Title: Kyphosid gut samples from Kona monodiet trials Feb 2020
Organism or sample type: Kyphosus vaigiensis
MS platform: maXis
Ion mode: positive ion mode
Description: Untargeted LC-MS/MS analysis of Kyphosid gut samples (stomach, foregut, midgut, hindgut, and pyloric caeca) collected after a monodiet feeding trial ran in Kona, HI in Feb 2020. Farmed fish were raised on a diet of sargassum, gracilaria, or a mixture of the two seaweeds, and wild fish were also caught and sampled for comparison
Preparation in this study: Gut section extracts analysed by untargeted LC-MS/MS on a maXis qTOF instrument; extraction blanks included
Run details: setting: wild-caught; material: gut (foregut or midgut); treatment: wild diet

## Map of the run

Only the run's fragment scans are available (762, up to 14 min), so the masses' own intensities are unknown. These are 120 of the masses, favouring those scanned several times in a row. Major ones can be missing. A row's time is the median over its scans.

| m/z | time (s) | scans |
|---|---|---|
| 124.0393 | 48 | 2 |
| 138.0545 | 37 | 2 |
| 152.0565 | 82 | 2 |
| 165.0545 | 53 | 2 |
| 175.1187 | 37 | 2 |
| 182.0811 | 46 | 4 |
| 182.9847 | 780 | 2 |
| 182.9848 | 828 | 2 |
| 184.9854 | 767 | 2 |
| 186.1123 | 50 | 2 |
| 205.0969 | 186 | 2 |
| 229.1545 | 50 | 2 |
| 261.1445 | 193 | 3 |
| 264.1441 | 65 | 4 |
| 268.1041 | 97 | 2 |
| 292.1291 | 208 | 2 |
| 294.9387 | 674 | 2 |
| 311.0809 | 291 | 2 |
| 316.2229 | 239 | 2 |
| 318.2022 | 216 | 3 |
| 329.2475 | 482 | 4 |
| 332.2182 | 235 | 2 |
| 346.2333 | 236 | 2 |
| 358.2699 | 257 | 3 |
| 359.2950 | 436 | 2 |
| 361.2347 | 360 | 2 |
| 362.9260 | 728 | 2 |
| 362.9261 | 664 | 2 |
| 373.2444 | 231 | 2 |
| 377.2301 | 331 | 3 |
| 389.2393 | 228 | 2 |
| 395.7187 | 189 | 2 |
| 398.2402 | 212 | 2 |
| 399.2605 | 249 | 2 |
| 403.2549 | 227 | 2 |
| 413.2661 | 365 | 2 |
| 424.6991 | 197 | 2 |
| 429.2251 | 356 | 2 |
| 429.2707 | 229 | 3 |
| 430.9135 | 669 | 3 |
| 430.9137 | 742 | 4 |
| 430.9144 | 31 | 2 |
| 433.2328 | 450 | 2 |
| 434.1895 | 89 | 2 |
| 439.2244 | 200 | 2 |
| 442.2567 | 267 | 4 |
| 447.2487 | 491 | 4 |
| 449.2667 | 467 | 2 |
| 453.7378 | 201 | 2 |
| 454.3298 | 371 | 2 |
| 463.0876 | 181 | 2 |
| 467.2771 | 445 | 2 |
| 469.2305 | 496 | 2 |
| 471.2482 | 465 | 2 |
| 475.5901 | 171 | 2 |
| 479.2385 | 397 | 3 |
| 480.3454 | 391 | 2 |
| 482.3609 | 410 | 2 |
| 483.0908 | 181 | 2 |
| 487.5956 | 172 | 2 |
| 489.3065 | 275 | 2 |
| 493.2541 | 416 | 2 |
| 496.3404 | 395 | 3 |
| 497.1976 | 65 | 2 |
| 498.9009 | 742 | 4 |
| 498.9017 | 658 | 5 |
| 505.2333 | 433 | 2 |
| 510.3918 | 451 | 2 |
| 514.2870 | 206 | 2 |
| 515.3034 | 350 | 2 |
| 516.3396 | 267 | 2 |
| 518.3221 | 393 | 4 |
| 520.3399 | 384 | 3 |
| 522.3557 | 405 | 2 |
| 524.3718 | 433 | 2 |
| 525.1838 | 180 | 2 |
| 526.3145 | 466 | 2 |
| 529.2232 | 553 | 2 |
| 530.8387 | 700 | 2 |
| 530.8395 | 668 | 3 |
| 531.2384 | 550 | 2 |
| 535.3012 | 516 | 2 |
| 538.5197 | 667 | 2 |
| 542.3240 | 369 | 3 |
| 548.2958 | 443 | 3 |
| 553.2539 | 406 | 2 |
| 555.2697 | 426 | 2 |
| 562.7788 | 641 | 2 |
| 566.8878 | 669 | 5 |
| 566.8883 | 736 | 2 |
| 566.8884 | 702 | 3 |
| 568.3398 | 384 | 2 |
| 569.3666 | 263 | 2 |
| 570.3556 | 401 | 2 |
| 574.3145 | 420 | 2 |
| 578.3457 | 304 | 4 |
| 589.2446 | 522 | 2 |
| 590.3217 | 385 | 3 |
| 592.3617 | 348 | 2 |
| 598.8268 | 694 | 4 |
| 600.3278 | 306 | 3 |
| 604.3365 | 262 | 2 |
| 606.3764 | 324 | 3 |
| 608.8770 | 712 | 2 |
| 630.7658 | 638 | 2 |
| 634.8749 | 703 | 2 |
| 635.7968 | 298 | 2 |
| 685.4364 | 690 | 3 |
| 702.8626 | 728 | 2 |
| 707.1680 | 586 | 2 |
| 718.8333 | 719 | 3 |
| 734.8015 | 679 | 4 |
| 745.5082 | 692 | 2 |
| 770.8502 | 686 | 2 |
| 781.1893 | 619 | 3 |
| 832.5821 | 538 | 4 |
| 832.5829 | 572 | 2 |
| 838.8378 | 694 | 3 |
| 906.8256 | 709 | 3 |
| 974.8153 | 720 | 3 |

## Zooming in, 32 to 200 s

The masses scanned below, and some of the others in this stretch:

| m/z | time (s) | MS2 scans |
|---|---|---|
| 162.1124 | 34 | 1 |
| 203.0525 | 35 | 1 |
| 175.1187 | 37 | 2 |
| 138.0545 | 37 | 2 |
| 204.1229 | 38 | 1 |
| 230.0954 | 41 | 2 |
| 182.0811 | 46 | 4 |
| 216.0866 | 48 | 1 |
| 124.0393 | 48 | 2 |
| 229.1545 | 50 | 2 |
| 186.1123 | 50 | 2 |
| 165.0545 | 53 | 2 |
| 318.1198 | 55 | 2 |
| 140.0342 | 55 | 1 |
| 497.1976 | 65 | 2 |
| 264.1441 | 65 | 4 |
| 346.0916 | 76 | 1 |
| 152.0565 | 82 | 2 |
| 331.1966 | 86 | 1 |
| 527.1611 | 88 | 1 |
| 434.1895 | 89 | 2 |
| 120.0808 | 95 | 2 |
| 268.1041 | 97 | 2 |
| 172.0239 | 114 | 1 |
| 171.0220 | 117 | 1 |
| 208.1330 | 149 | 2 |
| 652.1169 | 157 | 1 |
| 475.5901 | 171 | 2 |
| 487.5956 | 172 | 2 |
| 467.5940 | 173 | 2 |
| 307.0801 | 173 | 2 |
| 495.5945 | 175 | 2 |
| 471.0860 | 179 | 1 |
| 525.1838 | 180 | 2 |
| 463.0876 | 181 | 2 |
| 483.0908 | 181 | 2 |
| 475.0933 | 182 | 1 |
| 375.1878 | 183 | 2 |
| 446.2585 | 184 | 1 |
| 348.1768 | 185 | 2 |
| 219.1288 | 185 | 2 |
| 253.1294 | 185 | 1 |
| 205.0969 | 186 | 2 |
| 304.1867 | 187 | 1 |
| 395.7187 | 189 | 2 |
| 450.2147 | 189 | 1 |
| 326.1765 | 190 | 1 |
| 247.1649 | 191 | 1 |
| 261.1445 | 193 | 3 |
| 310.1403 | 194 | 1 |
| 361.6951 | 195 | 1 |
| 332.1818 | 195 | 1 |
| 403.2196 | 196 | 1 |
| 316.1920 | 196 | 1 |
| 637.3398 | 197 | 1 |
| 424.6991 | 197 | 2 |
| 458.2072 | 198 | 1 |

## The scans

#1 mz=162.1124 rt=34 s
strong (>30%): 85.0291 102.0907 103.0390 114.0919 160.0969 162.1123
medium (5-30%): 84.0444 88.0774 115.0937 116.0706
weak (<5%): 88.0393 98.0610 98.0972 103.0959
Composition C7H16NO3+; not identified further.
Annotated peaks:
  162.1123: precursor
  116.0706: C5H10NO2+ (C2H6O lost)
  114.0919: C6H12NO+ (CH4O2 lost)
  103.0390: C4H7O3+ (C3H9N lost)
  102.0907: C5H12NO+ (C2H4O2 lost)
  98.0972: C6H12N+ (CH2O2 + H2O lost)
  98.0610: C5H8NO+
  85.0291: C4H5O2+
  84.0444: C4H6NO+

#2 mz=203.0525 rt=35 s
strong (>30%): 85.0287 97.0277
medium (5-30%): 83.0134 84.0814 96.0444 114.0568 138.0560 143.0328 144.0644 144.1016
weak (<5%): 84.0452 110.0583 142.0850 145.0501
Ion formula probably C6H12NaO6+.
Annotated peaks:
  145.0501: C6H9O4+
  97.0277: C5H5O2+
  85.0287: C4H5O2+
  83.0134: C4H3O2+

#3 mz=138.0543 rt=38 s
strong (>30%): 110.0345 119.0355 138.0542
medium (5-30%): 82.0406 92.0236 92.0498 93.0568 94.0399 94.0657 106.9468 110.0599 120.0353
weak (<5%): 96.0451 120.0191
Ion formula probably C7H8NO2+. This scan alone may not settle the call.

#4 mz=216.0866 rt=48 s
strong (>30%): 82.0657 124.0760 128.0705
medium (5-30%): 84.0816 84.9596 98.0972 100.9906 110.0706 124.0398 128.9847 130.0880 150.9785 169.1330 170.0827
Ion formula probably C9H14NO5+. The call may need more than this one scan.
Structure candidates for C9H13NO5 [M+H]+, most likely first:
  O=C(O)C(=O)CC1CCCC(C(=O)O)N1 (in silico): 10%
  CC(=O)N1C(C(=O)O)CCCC1C(=O)O (in silico): 4%
  1-acetylpiperidine-2,3-dicarboxylic acid, CC(=O)N1CCCC(C(=O)O)C1C(=O)O: 4%
  not listed: 82%
Annotated peaks:
  128.0705: C6H10NO2+ (C3H4O3 lost)
  124.0760: C7H10NO+ (C2H4O4 lost)
  124.0398: C6H6NO2+ (C3H8O3 lost)
  98.0972: C6H12N+
  84.0816: C5H10N+
  82.0657: C5H8N+

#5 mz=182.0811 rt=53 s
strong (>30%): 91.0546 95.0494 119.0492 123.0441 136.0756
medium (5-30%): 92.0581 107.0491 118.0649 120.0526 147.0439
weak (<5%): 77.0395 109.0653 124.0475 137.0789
[M+H]+, C9H11NO3, C(=O)(O)C(N)Cc1ccc(O)cc1, Tyrosine [level 2]. Belongs to Carboxylic acids and derivatives.
Annotated peaks:
  147.0439: C9H7O2+ (H2O + NH3 lost)
  136.0756: C8H10NO+ tyrosine immonium
  123.0441: C7H7O2+ (C2H5NO lost)
  119.0492: C8H7O+ (CH5NO2 lost)
  118.0649: C8H8N+ (CH2O2 + H2O lost)
  109.0653: C7H9O+ (C2H3NO2 lost)
  107.0491: C7H7O+ hydroxybenzyl
  95.0494: C6H7O+ (C3H5NO2 lost)
  91.0546: C7H7+ benzyl/tropylium
  77.0395: C6H5+ phenyl

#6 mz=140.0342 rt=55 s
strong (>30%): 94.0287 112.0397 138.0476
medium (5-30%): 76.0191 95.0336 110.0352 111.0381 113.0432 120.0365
Ion C6H6NO3+, likely [M+H]+ of C6H5NO3; structure open. The call may need more than this one scan.
Annotated peaks:
  112.0397: C5H6NO2+ (CO lost)
  94.0287: C5H4NO+ (CH2O2 lost)

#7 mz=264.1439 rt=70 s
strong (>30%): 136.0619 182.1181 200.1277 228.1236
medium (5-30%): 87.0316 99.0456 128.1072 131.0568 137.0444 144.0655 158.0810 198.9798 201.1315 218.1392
Ion C11H22NO6+, likely [M+H]+ of C11H21NO6; structure open. Class: Carboxylic acids and derivatives.
Structure candidates for C11H21NO6 [M+H]+, most likely first:
  CC(C)CC(NCC(=O)C(O)C(O)CO)C(=O)O: 19%
  CC(C)CC(NCC1(O)OCC(O)C1O)C(=O)O (in silico): 16%
  not listed: 65%
Annotated peaks:
  228.1236: C11H18NO4+ (2 H2O lost)
  218.1392: C10H20NO4+ (CH2O2 lost)
  200.1277: C10H18NO3+ (CH2O2 + H2O lost)
  182.1181: C10H16NO2+
  158.0810: C7H12NO3+
  144.0655: C6H10NO3+
  137.0444: C4H9O5+
  128.1072: C7H14NO+

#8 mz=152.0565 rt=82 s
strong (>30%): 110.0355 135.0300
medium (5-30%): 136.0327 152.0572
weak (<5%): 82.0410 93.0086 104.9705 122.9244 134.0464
Composition C5H6N5O+; not identified further. Class: Imidazopyrimidines.
Annotated peaks:
  152.0572: precursor
  135.0300: C5H3N4O+ (NH3 lost)
  134.0464: C5H4N5+ (H2O lost)
  110.0355: C4H4N3O+ (CH2N2 lost)

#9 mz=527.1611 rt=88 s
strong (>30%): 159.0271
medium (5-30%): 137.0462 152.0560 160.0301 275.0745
Composition C20H24N8NaO8+; not identified further.
Annotated peaks:
  137.0462: C5H5N4O+

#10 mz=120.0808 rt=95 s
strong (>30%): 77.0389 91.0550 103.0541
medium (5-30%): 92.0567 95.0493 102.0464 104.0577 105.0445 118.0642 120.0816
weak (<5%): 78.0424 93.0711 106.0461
Composition C8H10N+; not identified further. May be an in-source fragment.
Annotated peaks:
  120.0816: precursor
  103.0541: C8H7+ (NH3 lost)
  102.0464: C8H6+•
  91.0550: C7H7+ (CH3N lost)
  77.0389: C6H5+ (C2H5N lost)

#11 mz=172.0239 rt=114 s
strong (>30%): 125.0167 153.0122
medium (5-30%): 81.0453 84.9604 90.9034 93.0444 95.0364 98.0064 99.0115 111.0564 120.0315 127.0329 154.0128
Low-mass fragments fit 93.0444 C5H5N2+.

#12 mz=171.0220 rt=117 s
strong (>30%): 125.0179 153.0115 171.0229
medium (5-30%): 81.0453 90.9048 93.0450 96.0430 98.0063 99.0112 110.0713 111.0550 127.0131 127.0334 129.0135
Precursor loses H2O to 153.0115. Low-mass fragments fit 111.0550 C5H7N2O+, 93.0450 C5H5N2+, 81.0453 C4H5N2+.

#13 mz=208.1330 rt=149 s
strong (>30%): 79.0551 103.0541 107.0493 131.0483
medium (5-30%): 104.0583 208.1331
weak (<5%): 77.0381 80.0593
Composition C12H18NO2+; not identified further.
Annotated peaks:
  208.1331: precursor
  131.0483: C9H7O+
  107.0493: C7H7O+
  103.0541: C8H7+
  79.0551: C6H7+

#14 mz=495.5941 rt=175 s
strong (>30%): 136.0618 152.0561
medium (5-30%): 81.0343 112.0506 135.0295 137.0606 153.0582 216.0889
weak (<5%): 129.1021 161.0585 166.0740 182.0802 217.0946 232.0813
Low-mass fragments fit 136.0618 C5H6N5+, 112.0506 C4H6N3O+. Commonly read as 136.0618 (protonated adenine), though other structures fit.

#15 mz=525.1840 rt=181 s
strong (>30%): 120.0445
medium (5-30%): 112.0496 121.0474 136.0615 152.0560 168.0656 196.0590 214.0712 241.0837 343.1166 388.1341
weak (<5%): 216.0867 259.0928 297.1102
Tentatively Nc1ccc(C(=O)NC(CCC(=O)NC(CCC(=O)NC(CCC(=O)O)C(=O)O)C(=O)O)C(=O)O)cc1 (C22H28N4O11, [M+H]+).
Structure candidates for C22H28N4O11 [M+H]+, most likely first:
  Nc1ccc(C(=O)NC(CCC(=O)NC(CCC(=O)NC(CCC(=O)O)C(=O)O)C(=O)O)C(=O)O)cc1: 66%
  not listed: 34%
Annotated peaks:
  388.1341: C15H22N3O9+
  259.0928: C10H15N2O6+
  241.0837: C13H11N3O2+•
  216.0867: C9H14NO5+
  214.0712: C9H12NO5+
  168.0656: C8H10NO3+
  152.0560: C4H10NO5+
  120.0445: C7H6NO+
  112.0496: C4H6N3O+

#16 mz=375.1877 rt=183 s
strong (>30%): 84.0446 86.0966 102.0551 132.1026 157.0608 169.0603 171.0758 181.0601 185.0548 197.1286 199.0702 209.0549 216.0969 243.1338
Ion C15H27N4O7+, likely [M+H]+ of C15H26N4O7; structure open.
Structure candidates for C15H26N4O7 [M+H]+, most likely first:
  Asn-Glu-Leu, CC(C)CC(NC(=O)C(CCC(=O)O)NC(=O)C(N)CC(N)=O)C(=O)O: 13%
  Asn-Glu-Ile, CCC(C)C(NC(=O)C(CCC(=O)O)NC(=O)C(N)CC(N)=O)C(=O)O: 9%
  not listed: 78%
Annotated peaks:
  243.1338: C11H19N2O4+
  197.1286: C10H17N2O2+
  185.0548: C7H9N2O4+
  181.0601: C8H9N2O3+
  171.0758: C7H11N2O3+
  169.0603: C7H9N2O3+
  157.0608: C6H9N2O3+
  132.1026: C6H14NO2+
  102.0551: C4H8NO2+
  86.0966: C5H12N+
  84.0446: C4H6NO+

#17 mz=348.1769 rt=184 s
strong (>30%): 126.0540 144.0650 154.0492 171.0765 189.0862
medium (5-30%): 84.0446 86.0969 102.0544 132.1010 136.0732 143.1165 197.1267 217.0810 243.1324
Ion C14H26N3O7+, likely [M+H]+ of C14H25N3O7; structure open.
Structure candidates for C14H25N3O7 [M+H]+, most likely first:
  Ser-Glu-Leu, CC(C)CC(NC(=O)C(CCC(=O)O)NC(=O)C(N)CO)C(=O)O: 12%
  Ser-Glu-Ile, CCC(C)C(NC(=O)C(CCC(=O)O)NC(=O)C(N)CO)C(=O)O: 10%
  not listed: 78%
Annotated peaks:
  217.0810: C8H13N2O5+
  189.0862: C7H13N2O4+
  171.0765: C7H11N2O3+
  154.0492: C7H8NO3+
  144.0650: C6H10NO3+
  132.1010: C6H14NO2+
  126.0540: C6H8NO2+
  102.0544: C4H8NO2+
  86.0969: C5H12N+
  84.0446: C4H6NO+

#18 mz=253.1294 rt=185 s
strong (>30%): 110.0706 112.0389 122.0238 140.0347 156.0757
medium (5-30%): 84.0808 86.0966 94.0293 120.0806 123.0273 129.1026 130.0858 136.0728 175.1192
Ion formula probably C11H17N4O3+.
Annotated peaks:
  140.0347: C6H6NO3+
  130.0858: C6H12NO2+
  129.1026: C6H13N2O+
  122.0238: C6H4NO2+
  120.0806: C8H10N+
  112.0389: C5H6NO2+
  110.0706: C5H8N3+
  94.0293: C5H4NO+
  86.0966: C5H12N+
  84.0808: C5H10N+

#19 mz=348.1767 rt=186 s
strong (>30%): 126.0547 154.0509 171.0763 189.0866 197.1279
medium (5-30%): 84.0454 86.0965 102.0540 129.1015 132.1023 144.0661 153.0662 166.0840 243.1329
Ion C14H26N3O7+, likely [M+H]+ of C14H25N3O7; structure open.
Structure candidates for C14H25N3O7 [M+H]+, most likely first:
  Ser-Glu-Leu, CC(C)CC(NC(=O)C(CCC(=O)O)NC(=O)C(N)CO)C(=O)O: 12%
  Ser-Glu-Ile, CCC(C)C(NC(=O)C(CCC(=O)O)NC(=O)C(N)CO)C(=O)O: 10%
  not listed: 78%
Annotated peaks:
  197.1279: C10H17N2O2+
  189.0866: C7H13N2O4+
  171.0763: C7H11N2O3+
  153.0662: C7H9N2O2+
  144.0661: C6H10NO3+
  132.1023: C6H14NO2+
  129.1015: C6H13N2O+
  126.0547: C6H8NO2+
  102.0540: C4H8NO2+
  86.0965: C5H12N+
  84.0454: C4H6NO+

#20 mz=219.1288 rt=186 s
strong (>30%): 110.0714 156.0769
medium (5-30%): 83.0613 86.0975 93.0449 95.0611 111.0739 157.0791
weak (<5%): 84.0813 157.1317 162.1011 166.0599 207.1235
Unassigned.

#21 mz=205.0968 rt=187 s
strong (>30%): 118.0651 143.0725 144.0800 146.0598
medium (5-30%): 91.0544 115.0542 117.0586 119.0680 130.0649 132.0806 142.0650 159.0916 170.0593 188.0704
[M+H]+, C11H12N2O2, NC(Cc1c[nH]c2ccccc12)C(=O)O, Tryptophan [level 2] Regioisomers cannot be ruled out by MS2. (Indoles and derivatives).
Annotated peaks:
  188.0704: C11H10NO2+ (NH3 lost)
  170.0593: C11H8NO+ (H2O + NH3 lost)
  159.0916: C10H11N2+ tryptophan immonium
  146.0598: C9H8NO+ (C2H5NO lost)
  144.0800: C10H10N+ (CH3NO2 lost)
  143.0725: C10H9N+•
  142.0650: C10H8N+ (CH5NO2 lost)
  132.0806: C9H10N+ (C2H3NO2 lost)
  130.0649: C9H8N+ indolylmethyl (quinolinium)
  118.0651: C8H8N+ (C3H5NO2 lost)
  115.0542: C9H7+ (C2H6N2O2 lost)
  91.0544: C7H7+

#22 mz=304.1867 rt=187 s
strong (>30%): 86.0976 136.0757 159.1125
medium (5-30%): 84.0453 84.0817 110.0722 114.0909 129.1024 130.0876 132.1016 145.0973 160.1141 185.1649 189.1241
Ion C13H26N3O5+, likely [M+H]+ of C13H25N3O5; structure open.
Annotated peaks:
  189.1241: C8H17N2O3+
  185.1649: C10H21N2O+
  159.1125: C7H15N2O2+
  145.0973: C6H13N2O2+
  136.0757: C8H10NO+
  132.1016: C6H14NO2+
  129.1024: C6H13N2O+
  114.0909: C6H12NO+
  110.0722: C5H8N3+
  84.0817: C5H10N+
  84.0453: C4H6NO+

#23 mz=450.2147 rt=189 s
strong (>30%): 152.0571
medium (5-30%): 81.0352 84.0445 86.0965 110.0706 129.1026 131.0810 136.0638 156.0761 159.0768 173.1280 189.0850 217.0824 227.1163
Low-mass fragments fit 159.0768 C6H11N2O3+, 131.0810 C5H11N2O2+, 129.1026 C6H13N2O+, 86.0965 C5H12N+, 84.0445 C4H6NO+.

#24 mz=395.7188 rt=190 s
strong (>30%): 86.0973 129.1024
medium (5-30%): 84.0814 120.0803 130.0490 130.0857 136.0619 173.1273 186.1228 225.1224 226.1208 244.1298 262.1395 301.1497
Low-mass fragments fit 136.0619 C5H6N5+, 129.1024 C6H13N2O+, 120.0803 C8H10N+, 84.0814 C5H10N+. Commonly read as 120.0803 (phenylalanine immonium), 84.0814 (lysine or pipecolate immonium), though other structures fit.

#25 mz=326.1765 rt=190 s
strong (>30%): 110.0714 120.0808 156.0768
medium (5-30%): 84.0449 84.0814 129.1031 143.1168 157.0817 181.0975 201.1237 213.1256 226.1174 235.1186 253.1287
Low-mass fragments fit 120.0808 C8H10N+, 110.0714 C5H8N3+, 84.0814 C5H10N+, 84.0449 C4H6NO+. Commonly read as 120.0808 (phenylalanine immonium), 110.0714 (histidine immonium), though other structures fit.

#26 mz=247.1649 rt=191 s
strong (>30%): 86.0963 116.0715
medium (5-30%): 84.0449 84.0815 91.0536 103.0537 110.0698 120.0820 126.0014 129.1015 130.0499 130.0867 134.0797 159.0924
Ion C11H23N2O4+, likely [M+H]+ of C11H22N2O4; structure open. Class: Carboxylic acids and derivatives.
Annotated peaks:
  159.0924: C10H11N2+
  130.0867: C6H12NO2+
  130.0499: C5H8NO3+
  129.1015: C6H13N2O+
  116.0715: C5H10NO2+
  103.0537: C8H7+
  91.0536: C7H7+
  86.0963: C5H12N+
  84.0815: C5H10N+
  84.0449: C4H6NO+

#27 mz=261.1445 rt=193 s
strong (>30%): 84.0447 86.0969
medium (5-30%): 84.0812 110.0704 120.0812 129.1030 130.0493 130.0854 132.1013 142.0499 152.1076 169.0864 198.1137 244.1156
C11H20N2O5, [M+H]+: gamma-Glutamylleucine or an isomer (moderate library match). CC(C)CC(NC(=O)CCC(N)C(=O)O)C(=O)O. Belongs to Carboxylic acids and derivatives.
Annotated peaks:
  152.1076: C9H14NO+
  142.0499: C6H8NO3+
  132.1013: C6H14NO2+
  130.0493: C5H8NO3+
  86.0969: C5H12N+
  84.0447: C4H6NO+

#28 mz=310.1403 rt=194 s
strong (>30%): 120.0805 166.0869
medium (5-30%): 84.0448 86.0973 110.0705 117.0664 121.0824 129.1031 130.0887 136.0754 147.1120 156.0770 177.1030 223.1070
Likely Ser-Gly-Phe, NC(CO)C(=O)NCC(=O)NC(Cc1ccccc1)C(=O)O or a close isomer (C14H19N3O5, [M+H]+).
Annotated peaks:
  223.1070: C11H15N2O3+ (C3H5NO2 lost)
  177.1030: C10H13N2O+
  166.0869: C9H12NO2+
  156.0770: C6H10N3O2+
  147.1120: C6H15N2O2+
  136.0754: C8H10NO+
  129.1031: C6H13N2O+
  120.0805: C8H10N+
  117.0664: C4H9N2O2+
  110.0705: C5H8N3+
  86.0973: C5H12N+
  84.0448: C4H6NO+

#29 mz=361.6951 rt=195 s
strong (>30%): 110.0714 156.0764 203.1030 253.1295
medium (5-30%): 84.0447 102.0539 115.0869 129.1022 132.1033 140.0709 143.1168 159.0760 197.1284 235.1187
Low-mass fragments fit 159.0760 C6H11N2O3+, 156.0764 C6H10N3O2+, 140.0709 C7H10NO2+, 129.1022 C6H13N2O+, 115.0869 C5H11N2O+, 110.0714 C5H8N3+, 84.0447 C4H6NO+. Commonly read as 110.0714 (histidine immonium), though other structures fit.

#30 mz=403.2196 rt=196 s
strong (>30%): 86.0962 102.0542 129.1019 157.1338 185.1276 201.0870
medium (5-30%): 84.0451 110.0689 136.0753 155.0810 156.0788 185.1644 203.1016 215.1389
Ion C17H31N4O7+, likely [M+H]+ of C17H30N4O7; structure open. Class: Polypeptides.
Structure candidates for C17H30N4O7 [M+H]+, most likely first:
  CC(C)CC(NC(=O)C(C)N)C(=O)NC(CCC(=O)O)C(=O)NC(C)C(=O)O (in silico): 6%
  CC(C)CC(NC(=O)C(C)N)C(=O)NC(C)C(=O)NC(CCC(=O)O)C(=O)O: 4%
  CCC(C)C(NC(=O)C(C)N)C(=O)NC(CCC(=O)O)C(=O)NC(C)C(=O)O (in silico): 4%
  not listed: 86%
Annotated peaks:
  215.1389: C10H19N2O3+
  201.0870: C8H13N2O4+
  185.1644: C10H21N2O+
  185.1276: C9H17N2O2+
  157.1338: C8H17N2O+
  155.0810: C7H11N2O2+
  136.0753: C8H10NO+
  129.1019: C6H13N2O+
  102.0542: C4H8NO2+
  86.0962: C5H12N+
  84.0451: C4H6NO+

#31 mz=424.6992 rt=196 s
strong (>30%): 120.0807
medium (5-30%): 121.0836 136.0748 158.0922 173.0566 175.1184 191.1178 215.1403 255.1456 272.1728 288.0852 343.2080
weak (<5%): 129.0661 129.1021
Low-mass fragments fit 158.0922 C6H12N3O2+, 120.0807 C8H10N+. Commonly read as 120.0807 (phenylalanine immonium), though other structures fit.

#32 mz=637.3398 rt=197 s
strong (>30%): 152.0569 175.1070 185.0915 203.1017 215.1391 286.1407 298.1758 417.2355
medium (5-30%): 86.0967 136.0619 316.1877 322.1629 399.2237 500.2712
Ion C26H49N6O12+, likely [M+H]+ of C26H48N6O12; structure open. Class: Polypeptides.
Structure candidates for C26H48N6O12 [M+H]+, most likely first:
  CC(C)CC(N)C(=O)NC(C(=O)NC(C(=O)NC(C(=O)NC(C(=O)NC(C(=O)O)C(C)O)C(C)O)C(C)O)C(C)O)C(C)O (in silico): 17%
  CCC(C)C(NC(=O)C(NC(=O)C(NC(=O)C(NC(=O)C(NC(=O)C(N)C(C)O)C(C)O)C(C)O)C(C)O)C(C)O)C(=O)O (in silico): 3%
  not listed: 80%
Annotated peaks:
  417.2355: C18H33N4O7+
  316.1877: C14H26N3O5+
  298.1758: C14H24N3O4+
  286.1407: C12H20N3O5+
  215.1391: C10H19N2O3+
  185.0915: C8H13N2O3+
  175.1070: C7H15N2O3+
  152.0569: C5H6N5O+
  136.0619: C5H6N5+
  86.0967: C5H12N+

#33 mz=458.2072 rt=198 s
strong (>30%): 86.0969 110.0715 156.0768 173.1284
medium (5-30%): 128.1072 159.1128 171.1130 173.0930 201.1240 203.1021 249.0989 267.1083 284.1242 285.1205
Low-mass fragments fit 173.1284 C8H17N2O2+, 171.1130 C8H15N2O2+, 159.1128 C7H15N2O2+, 156.0768 C6H10N3O2+, 128.1072 C7H14NO+, 110.0715 C5H8N3+, 86.0969 C5H12N+. Commonly read as 110.0715 (histidine immonium), 86.0969 (leucine or isoleucine immonium), though other structures fit.

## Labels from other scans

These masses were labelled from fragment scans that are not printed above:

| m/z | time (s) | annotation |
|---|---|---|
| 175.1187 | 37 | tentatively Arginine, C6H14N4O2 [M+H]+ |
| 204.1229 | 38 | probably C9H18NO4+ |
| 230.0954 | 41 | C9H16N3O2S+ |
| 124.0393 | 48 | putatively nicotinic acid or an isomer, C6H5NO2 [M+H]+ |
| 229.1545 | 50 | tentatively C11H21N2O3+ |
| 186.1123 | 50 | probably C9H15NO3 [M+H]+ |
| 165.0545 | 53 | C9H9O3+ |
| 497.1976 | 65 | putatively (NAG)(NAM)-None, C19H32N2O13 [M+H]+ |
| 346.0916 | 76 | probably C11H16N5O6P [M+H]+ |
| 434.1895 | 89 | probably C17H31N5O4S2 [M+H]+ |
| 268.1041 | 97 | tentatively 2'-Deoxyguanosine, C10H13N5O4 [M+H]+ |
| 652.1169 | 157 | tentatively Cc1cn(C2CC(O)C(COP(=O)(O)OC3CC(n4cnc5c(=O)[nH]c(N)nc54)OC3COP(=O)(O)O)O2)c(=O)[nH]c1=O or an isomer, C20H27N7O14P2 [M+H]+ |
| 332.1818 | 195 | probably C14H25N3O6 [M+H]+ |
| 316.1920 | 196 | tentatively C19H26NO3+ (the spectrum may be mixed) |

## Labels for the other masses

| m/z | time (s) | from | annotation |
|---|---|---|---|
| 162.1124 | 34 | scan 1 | C7H16NO3+ |
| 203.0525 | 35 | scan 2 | tentatively C6H12NaO6+ |
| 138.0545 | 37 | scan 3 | tentatively C7H8NO2+ |
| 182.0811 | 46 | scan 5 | putatively Tyrosine, C9H11NO3 [M+H]+ |
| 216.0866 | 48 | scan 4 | tentatively C9H14NO5+ |
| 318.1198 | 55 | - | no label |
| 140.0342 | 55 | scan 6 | probably C6H5NO3 [M+H]+ |
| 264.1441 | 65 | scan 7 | probably C11H21NO6 [M+H]+ |
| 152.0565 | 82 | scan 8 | C5H6N5O+ |
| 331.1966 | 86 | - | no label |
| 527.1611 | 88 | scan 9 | C20H24N8NaO8+ |
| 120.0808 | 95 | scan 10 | C8H10N+ |
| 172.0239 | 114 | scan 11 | no label |
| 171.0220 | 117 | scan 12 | no label |
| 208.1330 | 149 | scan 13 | C12H18NO2+ |
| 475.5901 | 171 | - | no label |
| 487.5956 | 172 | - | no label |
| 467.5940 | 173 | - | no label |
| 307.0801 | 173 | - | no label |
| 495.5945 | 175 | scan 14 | no label |
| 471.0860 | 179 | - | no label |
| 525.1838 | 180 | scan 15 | tentatively Nc1ccc(C(=O)NC(CCC(=O)NC(CCC(=O)NC(CCC(=O)O)C(=O)O)C(=O)O)C(=O)O)cc1, C22H28N4O11 [M+H]+ |
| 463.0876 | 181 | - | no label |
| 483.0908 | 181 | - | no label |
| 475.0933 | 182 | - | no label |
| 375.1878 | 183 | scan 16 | probably C15H26N4O7 [M+H]+ |
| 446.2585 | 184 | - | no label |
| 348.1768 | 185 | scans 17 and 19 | probably C14H25N3O7 [M+H]+ |
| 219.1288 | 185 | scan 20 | no label |
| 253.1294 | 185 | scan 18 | tentatively C11H17N4O3+ |
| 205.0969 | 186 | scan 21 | putatively Tryptophan, C11H12N2O2 [M+H]+ |
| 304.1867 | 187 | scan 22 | probably C13H25N3O5 [M+H]+ |
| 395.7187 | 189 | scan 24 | no label |
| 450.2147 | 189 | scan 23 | no label |
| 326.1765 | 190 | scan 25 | no label |
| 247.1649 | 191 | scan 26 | probably C11H22N2O4 [M+H]+ |
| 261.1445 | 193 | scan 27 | tentatively gamma-Glutamylleucine or an isomer, C11H20N2O5 [M+H]+ |
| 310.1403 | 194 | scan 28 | likely Ser-Gly-Phe or an isomer, C14H19N3O5 [M+H]+ |
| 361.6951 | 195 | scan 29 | no label |
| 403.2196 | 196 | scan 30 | probably C17H30N4O7 [M+H]+ |
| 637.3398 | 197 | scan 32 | probably C26H48N6O12 [M+H]+ |
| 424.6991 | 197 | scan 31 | no label |
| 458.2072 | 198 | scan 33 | no label |